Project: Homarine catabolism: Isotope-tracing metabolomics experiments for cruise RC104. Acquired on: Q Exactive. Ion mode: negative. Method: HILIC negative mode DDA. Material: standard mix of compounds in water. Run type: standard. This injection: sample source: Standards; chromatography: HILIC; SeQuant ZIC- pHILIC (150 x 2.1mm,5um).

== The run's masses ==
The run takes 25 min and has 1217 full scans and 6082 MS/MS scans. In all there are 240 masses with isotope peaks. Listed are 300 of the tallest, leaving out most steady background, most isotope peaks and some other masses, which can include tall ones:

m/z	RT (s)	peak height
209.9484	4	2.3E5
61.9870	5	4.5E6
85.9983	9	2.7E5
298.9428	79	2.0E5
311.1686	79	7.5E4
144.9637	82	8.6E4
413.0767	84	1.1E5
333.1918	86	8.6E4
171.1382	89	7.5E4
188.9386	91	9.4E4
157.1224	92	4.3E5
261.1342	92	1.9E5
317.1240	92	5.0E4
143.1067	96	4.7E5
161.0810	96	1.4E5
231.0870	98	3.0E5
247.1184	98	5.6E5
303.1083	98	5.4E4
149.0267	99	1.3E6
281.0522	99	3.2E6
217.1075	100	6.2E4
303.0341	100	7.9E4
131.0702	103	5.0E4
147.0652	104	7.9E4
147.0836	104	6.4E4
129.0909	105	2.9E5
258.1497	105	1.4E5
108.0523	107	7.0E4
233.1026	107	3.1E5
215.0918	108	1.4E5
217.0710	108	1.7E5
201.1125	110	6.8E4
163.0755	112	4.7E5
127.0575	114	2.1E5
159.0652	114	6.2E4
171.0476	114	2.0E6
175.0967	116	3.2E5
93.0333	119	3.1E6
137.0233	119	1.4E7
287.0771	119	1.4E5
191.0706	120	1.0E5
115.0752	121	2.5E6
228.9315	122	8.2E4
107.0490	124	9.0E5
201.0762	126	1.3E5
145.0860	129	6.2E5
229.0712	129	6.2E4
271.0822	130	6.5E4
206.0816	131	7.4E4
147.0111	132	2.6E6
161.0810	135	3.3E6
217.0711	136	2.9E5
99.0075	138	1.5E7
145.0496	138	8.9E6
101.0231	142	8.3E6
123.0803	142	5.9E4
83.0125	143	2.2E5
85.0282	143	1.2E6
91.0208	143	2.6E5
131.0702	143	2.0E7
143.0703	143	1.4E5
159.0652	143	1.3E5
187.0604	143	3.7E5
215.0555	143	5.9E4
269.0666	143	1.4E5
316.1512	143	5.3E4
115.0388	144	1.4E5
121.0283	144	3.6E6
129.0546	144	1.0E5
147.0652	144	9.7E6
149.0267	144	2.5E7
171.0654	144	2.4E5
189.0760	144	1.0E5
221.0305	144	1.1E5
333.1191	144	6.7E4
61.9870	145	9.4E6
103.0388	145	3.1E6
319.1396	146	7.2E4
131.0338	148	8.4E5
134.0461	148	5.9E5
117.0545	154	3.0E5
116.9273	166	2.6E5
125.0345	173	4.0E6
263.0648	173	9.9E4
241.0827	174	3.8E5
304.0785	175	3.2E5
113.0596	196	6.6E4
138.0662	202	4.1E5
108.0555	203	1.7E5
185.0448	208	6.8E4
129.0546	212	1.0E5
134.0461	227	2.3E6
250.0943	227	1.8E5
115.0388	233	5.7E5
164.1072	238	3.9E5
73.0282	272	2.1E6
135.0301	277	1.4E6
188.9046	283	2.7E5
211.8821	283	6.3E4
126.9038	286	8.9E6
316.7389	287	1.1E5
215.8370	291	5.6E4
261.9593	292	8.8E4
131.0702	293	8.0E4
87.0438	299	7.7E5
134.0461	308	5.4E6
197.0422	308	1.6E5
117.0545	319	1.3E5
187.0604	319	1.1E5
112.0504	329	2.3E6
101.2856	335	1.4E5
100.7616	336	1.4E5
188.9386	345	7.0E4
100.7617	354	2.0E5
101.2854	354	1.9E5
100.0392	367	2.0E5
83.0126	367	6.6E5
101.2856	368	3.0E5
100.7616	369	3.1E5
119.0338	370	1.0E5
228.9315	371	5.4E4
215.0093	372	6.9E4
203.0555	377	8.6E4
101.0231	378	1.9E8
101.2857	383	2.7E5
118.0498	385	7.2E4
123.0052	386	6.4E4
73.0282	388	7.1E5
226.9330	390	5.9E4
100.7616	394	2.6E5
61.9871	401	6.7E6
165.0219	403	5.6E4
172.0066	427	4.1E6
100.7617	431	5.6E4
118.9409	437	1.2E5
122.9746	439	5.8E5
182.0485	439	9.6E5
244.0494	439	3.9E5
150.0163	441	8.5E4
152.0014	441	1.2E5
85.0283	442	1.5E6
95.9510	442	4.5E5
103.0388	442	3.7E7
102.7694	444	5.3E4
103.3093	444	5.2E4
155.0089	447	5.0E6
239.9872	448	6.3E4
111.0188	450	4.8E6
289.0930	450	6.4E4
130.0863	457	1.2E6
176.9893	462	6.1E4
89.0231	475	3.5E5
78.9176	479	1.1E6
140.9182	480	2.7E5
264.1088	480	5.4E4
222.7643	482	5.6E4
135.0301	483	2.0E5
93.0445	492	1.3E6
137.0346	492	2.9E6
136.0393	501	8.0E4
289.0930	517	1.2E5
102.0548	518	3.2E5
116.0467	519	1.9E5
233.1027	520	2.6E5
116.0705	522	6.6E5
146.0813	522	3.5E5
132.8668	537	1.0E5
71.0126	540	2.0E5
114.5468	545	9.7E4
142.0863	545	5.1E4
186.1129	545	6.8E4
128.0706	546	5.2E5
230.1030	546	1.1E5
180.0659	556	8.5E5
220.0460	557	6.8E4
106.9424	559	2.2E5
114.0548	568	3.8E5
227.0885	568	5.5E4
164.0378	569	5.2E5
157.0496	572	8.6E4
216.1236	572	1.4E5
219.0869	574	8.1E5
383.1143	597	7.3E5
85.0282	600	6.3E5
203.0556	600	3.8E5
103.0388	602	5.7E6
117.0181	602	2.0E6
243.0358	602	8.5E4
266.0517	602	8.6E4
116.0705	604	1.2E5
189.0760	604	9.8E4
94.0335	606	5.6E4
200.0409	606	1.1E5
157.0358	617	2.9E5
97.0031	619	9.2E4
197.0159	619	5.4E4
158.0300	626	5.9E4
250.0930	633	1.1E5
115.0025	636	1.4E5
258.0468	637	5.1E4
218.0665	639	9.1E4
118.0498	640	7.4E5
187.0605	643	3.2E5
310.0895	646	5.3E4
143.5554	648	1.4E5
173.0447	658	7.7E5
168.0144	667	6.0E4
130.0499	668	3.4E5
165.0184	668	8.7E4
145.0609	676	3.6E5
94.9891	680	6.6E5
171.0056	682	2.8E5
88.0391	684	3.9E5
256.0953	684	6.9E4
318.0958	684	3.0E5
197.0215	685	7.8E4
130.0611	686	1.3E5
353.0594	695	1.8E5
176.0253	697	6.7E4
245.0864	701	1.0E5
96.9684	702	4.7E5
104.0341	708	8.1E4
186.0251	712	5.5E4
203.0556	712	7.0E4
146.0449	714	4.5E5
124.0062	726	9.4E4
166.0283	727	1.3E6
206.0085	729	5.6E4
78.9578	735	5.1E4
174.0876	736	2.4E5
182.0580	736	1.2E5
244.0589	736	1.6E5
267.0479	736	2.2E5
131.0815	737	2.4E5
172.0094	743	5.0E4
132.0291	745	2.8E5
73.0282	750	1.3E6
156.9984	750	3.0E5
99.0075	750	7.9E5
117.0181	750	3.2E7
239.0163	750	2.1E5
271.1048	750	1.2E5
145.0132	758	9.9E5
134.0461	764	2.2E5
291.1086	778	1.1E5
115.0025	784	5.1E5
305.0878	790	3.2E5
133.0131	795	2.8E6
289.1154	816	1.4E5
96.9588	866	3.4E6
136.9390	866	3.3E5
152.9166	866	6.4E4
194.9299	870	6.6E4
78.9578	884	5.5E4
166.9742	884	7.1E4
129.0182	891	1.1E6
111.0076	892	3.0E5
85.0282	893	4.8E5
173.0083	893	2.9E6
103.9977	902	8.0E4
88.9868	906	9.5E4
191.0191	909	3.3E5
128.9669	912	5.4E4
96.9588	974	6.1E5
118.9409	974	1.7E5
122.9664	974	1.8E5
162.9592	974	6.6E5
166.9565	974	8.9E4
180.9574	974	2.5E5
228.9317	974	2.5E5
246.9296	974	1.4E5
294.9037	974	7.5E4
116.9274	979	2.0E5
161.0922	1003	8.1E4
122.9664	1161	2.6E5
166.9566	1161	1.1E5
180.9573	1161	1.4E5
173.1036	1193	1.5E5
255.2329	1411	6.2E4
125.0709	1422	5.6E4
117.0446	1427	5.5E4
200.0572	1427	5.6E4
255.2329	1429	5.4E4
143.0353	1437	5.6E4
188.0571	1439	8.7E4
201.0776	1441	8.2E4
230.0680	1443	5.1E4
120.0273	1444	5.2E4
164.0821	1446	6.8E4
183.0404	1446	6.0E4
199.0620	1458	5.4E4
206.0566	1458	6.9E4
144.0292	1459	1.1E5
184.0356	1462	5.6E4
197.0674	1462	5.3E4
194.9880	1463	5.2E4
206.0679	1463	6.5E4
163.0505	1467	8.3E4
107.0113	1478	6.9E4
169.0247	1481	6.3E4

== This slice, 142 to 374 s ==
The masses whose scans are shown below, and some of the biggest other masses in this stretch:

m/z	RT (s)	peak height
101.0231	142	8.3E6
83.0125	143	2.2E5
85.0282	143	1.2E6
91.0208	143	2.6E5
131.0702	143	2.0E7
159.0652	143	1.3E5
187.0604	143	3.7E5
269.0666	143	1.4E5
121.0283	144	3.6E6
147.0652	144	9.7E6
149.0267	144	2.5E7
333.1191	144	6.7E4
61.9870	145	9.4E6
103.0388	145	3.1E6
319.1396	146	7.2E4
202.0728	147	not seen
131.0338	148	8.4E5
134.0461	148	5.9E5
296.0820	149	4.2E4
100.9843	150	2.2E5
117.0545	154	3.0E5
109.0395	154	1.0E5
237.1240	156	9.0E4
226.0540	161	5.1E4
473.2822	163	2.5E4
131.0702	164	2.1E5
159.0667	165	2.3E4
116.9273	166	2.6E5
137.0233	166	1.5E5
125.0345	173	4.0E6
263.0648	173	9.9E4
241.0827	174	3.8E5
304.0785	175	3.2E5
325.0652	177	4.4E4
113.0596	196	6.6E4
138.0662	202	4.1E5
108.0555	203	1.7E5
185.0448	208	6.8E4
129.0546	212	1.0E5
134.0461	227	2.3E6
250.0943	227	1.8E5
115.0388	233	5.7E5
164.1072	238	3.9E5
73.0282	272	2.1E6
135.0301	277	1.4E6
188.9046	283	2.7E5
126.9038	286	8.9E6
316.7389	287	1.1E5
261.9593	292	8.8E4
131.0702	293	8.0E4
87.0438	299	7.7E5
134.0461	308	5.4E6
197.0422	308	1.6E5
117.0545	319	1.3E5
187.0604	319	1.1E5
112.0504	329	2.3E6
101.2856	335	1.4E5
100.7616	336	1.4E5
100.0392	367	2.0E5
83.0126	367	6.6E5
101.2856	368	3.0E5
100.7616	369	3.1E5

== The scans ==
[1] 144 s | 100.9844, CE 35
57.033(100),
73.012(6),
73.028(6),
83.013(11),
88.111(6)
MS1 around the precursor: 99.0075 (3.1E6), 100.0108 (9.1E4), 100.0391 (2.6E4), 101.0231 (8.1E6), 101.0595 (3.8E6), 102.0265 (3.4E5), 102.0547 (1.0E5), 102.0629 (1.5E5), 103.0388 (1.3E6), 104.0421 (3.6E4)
Not annotated. The spectrum may be mixed.

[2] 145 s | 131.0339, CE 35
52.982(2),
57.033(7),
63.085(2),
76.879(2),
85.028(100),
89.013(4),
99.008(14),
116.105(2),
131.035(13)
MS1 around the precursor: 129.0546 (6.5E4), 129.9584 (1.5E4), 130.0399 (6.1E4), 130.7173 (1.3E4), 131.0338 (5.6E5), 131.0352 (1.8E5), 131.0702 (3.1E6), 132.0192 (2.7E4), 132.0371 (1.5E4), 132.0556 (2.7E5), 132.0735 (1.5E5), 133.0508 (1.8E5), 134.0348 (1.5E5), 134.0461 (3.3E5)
Tentative composition C5H7O4-. (p = 0.71) The spectrum may be mixed.
Fragment ions:
57.033 C3H5O-
85.028 C4H5O2-
99.008 C4H3O3-

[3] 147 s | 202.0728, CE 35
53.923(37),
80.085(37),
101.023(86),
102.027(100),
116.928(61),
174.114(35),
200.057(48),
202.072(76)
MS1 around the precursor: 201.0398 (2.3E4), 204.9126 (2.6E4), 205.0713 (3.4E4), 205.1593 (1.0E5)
Tentative composition C8H12NO5-. A better scan would help confirm this.

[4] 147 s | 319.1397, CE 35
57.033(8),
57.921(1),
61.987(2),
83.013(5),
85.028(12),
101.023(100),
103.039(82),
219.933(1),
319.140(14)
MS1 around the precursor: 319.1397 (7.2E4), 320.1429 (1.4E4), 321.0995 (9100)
Tentative composition C14H23O8-. (p = 0.73).
Fragment ions:
57.033 C3H5O-
83.013 C4H3O2-
85.028 C4H5O2-
101.023 C4H5O3-
103.039 C4H7O3-
319.140 C14H23O8- precursor

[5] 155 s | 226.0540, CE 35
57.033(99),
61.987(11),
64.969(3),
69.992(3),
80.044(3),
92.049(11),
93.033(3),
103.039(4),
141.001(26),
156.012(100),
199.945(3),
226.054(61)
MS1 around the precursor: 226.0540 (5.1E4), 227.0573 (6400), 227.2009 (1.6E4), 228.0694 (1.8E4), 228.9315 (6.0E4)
The ion is C10H12NO3S-. (p = 0.92). Likely class: Benzene and substituted derivatives.
Fragment ions:
57.033 C3H5O-
92.049 C6H6N-
141.001 C6H5O2S-
156.012 C6H6NO2S-
226.054 C10H12NO3S- precursor

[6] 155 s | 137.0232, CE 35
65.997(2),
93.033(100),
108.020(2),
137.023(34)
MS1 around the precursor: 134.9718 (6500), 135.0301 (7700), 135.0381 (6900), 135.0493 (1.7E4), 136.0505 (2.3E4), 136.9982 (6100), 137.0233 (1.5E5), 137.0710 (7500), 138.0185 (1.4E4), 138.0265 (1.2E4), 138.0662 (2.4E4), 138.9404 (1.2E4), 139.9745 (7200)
Tentative composition C7H5O3-. (p = 0.52).
Fragment ions:
93.033 C6H5O-
137.023 C7H5O3- precursor
Candidates for C7H6O3 [M-H]-, with the chance of each:
0.34 Salicylic acid, O=C(O)c1ccccc1O
0.66 other

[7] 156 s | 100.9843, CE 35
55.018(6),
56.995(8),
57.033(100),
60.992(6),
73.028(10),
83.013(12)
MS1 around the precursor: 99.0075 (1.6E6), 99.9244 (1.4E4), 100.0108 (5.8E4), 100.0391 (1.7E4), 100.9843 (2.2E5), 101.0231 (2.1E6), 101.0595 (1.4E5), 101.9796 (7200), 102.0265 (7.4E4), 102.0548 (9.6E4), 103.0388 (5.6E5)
No annotation. The spectrum may be mixed.

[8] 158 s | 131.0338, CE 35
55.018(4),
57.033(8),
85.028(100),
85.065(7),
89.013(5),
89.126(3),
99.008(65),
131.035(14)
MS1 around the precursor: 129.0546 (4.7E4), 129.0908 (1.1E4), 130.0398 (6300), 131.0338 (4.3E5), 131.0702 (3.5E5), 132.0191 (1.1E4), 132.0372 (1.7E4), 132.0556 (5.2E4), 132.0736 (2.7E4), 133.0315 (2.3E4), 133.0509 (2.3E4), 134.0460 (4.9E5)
Tentative composition C5H7O4-. This ion alone may not settle the call. (p = 0.72).
Fragment ions:
55.018 C3H3O-
57.033 C3H5O-
85.028 C4H5O2-
99.008 C4H3O3-

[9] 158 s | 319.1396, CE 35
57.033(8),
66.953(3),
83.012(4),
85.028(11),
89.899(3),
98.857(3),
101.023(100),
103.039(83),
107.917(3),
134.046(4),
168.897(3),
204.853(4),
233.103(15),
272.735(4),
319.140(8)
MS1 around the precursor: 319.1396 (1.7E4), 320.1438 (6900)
By mass alone: 103.039 C4H7O3-, 101.023 C4H5O3-, 57.033 C3H5O-.

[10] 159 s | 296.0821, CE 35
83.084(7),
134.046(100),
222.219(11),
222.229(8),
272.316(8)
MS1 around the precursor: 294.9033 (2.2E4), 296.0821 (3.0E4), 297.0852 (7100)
Tentatively 5'-methylthioadenosine, CSCC1OC(n2cnc3c(N)ncnc32)C(O)C1O or a related isomer (C11H15N5O3S, [M-H]-). (p = 0.61).
Fragment ions:
134.046 C5H4N5-
Candidates for C11H15N5O3S [M-H]-, with the chance of each:
0.47 5'-methylthioadenosine, CSCC1OC(n2cnc3c(N)ncnc32)C(O)C1O
0.05 CSC1C(O)C(CO)OC1n1cnc2c(N)ncnc21
0.48 other

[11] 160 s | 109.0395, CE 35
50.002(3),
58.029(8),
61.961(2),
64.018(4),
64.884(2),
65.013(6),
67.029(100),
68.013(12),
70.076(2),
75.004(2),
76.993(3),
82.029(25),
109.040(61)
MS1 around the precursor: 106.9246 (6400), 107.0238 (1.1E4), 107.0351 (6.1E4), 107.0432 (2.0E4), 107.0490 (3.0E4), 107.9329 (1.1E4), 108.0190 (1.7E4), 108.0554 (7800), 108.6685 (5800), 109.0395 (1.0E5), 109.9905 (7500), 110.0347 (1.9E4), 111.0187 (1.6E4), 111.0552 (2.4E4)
Losses from the precursor: HCN to 82.029, C2H2O to 67.029. By mass alone: 68.013 C3H2NO-, 67.029 C3H3N2-.

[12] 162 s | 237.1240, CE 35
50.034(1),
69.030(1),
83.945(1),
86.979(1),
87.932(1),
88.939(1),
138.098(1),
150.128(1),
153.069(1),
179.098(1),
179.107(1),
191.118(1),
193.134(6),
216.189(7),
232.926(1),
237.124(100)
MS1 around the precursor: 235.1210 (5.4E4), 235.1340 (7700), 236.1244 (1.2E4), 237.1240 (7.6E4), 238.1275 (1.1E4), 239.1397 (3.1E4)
The ion is C12H17N2O3-. A better scan would help confirm this.

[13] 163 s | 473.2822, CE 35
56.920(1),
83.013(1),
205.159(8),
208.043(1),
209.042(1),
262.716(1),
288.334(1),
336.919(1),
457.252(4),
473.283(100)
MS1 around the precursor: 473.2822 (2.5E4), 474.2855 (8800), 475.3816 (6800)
Tentative composition C28H42O4P-. A better scan would help confirm this. (p = 0.76).
Fragment ions:
205.159 C14H21O-
473.283 C28H42O4P- precursor
Candidates for C28H43O4P [M-H]-, with the chance of each:
0.23 bis(3,5-ditert-butyl-4-hydroxyphenyl)phosphinic acid, CC(C)(C)c1cc(P(=O)(O)c2cc(C(C)(C)C)c(O)c(C(C)(C)C)c2)cc(C(C)(C)C)c1O
0.10 bis(2,4-ditert-butylphenyl) hydrogen phosphate, CC(C)(C)c1ccc(OP(=O)(O)Oc2ccc(C(C)(C)C)cc2C(C)(C)C)c(C(C)(C)C)c1
0.04 CC(C)(C)CC(C)(C)c1ccc(OP(=O)(O)Oc2ccc(C(C)(C)CC(C)(C)C)cc2)cc1
0.63 other

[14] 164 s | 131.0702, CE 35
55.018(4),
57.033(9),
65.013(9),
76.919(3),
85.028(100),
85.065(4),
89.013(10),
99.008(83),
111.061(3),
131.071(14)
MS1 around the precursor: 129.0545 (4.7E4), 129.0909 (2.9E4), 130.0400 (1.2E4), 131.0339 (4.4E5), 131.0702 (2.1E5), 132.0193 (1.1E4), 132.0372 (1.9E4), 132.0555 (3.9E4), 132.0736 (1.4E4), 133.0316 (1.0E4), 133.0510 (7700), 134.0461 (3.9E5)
Tentative composition C6H11O3-. (p = 0.88) The spectrum may be mixed.
Fragment ions:
57.033 C3H5O-
85.028 C4H5O2-
131.071 C6H11O3- precursor

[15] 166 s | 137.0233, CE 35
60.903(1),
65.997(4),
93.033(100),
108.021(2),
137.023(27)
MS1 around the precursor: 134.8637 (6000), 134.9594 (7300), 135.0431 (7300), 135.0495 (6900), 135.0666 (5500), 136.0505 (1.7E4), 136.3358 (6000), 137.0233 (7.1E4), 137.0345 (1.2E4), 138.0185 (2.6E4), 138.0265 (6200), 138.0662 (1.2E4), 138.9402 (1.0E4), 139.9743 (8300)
Tentative composition C7H5O3-. (p = 0.52).
Fragment ions:
93.033 C6H5O-
137.023 C7H5O3- precursor

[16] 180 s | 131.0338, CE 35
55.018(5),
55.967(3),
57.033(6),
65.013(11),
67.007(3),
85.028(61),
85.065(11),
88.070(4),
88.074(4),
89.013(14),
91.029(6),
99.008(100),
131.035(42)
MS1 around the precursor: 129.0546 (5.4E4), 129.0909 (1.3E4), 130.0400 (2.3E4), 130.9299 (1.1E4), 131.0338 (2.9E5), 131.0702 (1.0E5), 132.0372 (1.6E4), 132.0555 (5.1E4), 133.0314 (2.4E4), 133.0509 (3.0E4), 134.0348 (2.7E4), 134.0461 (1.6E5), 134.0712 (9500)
Tentative composition C5H7O4-. This ion alone may not settle the call. (p = 0.79).
Fragment ions:
55.018 C3H3O-
57.033 C3H5O-
85.028 C4H5O2-
99.008 C4H3O3-
131.035 C5H7O4- precursor

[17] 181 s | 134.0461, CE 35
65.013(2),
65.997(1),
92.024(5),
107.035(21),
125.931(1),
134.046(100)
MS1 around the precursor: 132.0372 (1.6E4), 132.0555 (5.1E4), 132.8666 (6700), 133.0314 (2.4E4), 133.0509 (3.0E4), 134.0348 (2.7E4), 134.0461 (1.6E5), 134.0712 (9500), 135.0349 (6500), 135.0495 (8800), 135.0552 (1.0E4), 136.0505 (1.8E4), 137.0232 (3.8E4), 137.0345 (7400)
Formula candidates: C4H8NO4- 0.55. Losses from the precursor: HCN to 107.035.

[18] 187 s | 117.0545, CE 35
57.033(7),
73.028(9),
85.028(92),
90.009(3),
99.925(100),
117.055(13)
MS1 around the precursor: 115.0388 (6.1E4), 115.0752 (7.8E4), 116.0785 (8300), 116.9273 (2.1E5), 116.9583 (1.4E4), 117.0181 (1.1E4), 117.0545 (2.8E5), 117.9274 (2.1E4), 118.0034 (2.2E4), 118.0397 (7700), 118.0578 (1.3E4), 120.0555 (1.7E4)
Tentative composition C5H9O3-.

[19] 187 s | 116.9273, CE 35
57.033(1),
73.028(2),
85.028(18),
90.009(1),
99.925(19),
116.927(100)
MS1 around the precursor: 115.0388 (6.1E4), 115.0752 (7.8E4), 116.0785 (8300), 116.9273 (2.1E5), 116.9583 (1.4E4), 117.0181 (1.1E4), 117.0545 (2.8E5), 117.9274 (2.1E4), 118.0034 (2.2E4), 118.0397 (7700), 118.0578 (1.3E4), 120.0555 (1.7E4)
Unknown. The spectrum may be mixed.

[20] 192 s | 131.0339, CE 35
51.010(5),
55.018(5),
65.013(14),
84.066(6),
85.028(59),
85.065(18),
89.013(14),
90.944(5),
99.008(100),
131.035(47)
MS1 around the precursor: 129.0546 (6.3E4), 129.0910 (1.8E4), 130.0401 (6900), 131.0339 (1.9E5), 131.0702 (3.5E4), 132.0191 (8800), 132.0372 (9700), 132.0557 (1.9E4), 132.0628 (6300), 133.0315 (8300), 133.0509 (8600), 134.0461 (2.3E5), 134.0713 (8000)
Tentative composition C5H7O4-. This ion alone may not settle the call. (p = 0.52).
Fragment ions:
55.018 C3H3O-
85.028 C4H5O2-
99.008 C4H3O3-
131.035 C5H7O4- precursor

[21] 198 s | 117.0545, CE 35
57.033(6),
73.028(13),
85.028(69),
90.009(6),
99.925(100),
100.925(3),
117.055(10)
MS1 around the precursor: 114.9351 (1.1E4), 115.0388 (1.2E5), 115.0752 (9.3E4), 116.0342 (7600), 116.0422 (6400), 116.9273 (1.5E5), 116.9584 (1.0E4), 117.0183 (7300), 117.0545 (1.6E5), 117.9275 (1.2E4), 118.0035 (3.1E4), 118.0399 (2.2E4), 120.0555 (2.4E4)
Tentative composition C5H9O3-. The spectrum may be mixed.

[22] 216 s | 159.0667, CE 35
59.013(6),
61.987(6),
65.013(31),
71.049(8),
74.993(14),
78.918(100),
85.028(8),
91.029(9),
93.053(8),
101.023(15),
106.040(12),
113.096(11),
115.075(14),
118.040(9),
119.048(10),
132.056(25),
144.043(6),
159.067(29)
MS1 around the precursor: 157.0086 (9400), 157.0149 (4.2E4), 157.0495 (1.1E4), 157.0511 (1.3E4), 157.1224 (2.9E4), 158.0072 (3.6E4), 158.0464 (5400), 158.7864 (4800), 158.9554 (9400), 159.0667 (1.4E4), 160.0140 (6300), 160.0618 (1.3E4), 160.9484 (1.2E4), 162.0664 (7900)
Tentative composition C8H7N4-. A better scan would help confirm this.

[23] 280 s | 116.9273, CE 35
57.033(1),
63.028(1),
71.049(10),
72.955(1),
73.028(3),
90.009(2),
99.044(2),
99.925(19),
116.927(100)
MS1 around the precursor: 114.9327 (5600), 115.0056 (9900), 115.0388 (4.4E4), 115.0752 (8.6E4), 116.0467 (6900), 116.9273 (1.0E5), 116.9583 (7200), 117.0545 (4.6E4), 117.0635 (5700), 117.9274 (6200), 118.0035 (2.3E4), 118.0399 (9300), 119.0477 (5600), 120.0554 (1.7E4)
Unassigned.

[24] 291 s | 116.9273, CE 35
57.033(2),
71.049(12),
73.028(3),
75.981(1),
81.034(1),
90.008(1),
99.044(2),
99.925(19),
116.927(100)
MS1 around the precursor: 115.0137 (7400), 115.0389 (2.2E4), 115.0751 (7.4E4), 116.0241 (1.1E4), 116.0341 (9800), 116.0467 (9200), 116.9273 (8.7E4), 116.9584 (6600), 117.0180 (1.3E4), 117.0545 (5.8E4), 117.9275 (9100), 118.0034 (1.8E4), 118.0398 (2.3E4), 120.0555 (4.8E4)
Not annotated.

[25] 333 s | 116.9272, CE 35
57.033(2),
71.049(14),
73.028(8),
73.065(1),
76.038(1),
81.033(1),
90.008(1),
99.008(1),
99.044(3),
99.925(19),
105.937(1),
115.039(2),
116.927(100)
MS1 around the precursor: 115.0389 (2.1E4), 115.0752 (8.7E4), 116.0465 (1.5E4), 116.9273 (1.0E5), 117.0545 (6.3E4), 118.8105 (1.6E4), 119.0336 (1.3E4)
Unassigned.

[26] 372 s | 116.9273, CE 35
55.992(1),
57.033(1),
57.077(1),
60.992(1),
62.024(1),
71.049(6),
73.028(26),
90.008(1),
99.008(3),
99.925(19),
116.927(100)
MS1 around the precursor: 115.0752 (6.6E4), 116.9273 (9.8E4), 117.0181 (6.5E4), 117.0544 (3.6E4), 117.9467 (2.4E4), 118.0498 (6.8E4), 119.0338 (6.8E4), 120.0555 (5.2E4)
No confident match or formula. The spectrum may be mixed.

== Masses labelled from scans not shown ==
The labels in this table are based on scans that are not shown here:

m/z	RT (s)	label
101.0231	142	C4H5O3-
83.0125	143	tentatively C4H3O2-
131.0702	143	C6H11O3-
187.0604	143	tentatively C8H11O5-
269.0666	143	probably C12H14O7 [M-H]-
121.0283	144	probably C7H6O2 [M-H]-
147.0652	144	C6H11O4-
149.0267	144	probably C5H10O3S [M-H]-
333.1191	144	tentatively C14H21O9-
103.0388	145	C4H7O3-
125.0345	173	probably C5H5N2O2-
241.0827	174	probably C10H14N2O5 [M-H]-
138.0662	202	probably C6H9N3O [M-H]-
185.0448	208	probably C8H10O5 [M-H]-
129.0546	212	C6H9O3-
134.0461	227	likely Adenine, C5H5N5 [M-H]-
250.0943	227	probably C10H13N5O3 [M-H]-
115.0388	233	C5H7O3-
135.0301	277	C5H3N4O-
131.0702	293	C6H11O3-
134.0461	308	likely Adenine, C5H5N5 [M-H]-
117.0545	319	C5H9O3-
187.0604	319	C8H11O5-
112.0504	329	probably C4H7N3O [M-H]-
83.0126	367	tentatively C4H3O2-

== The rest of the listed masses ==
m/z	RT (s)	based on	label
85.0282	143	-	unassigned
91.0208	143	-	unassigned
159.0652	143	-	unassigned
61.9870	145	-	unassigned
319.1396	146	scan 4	tentatively C14H23O8-
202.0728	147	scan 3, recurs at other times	tentatively C8H12NO5- (not in the survey scan, so doubtful) (perhaps background, or a peak's tail)
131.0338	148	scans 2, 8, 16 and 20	tentatively C5H7O4- (the spectrum may be mixed)
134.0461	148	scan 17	unassigned
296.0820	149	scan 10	tentatively 5'-methylthioadenosine or an isomer, C11H15N5O3S [M-H]-
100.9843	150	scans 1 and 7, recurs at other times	unassigned (perhaps background, or a peak's tail)
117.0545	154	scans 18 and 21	tentatively C5H9O3-
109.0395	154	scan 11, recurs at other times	unassigned (perhaps background, or a peak's tail)
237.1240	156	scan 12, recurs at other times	probably C12H17N2O3- (perhaps background, or a peak's tail)
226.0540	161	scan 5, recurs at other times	C10H12NO3S- (perhaps background, or a peak's tail)
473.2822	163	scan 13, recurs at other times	tentatively C28H42O4P- (perhaps background, or a peak's tail)
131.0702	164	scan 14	tentatively C6H11O3- (the spectrum may be mixed)
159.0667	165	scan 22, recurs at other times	tentatively C8H7N4- (perhaps background, or a peak's tail)
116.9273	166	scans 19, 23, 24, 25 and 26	unassigned
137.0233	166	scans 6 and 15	tentatively C7H5O3-
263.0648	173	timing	probably [M+Na-2H]- of the molecule that gives 241.0827 (C10H14N2O5)
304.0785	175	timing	probably [M+NO3]- of the molecule that gives 241.0827 (C10H14N2O5)
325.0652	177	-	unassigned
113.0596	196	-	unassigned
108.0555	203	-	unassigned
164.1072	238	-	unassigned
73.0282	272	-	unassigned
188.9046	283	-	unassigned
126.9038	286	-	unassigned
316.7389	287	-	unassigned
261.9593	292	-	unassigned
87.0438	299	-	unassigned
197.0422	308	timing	probably [M+NO3]- of the molecule that gives 134.0461 (likely Adenine)
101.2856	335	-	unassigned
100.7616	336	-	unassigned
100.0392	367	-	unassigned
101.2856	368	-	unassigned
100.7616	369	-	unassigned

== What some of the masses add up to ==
- At 174 s, 3 masses probably come from one molecule, C10H14N2O5: 241.0827 [M-H]-, 304.0785 [M+NO3]- and 263.0648 [M+Na-2H]-.
- At 308 s, 2 masses probably come from one molecule, likely Adenine (C5H5N5): 134.0461 [M-H]- and 197.0422 [M+NO3]-.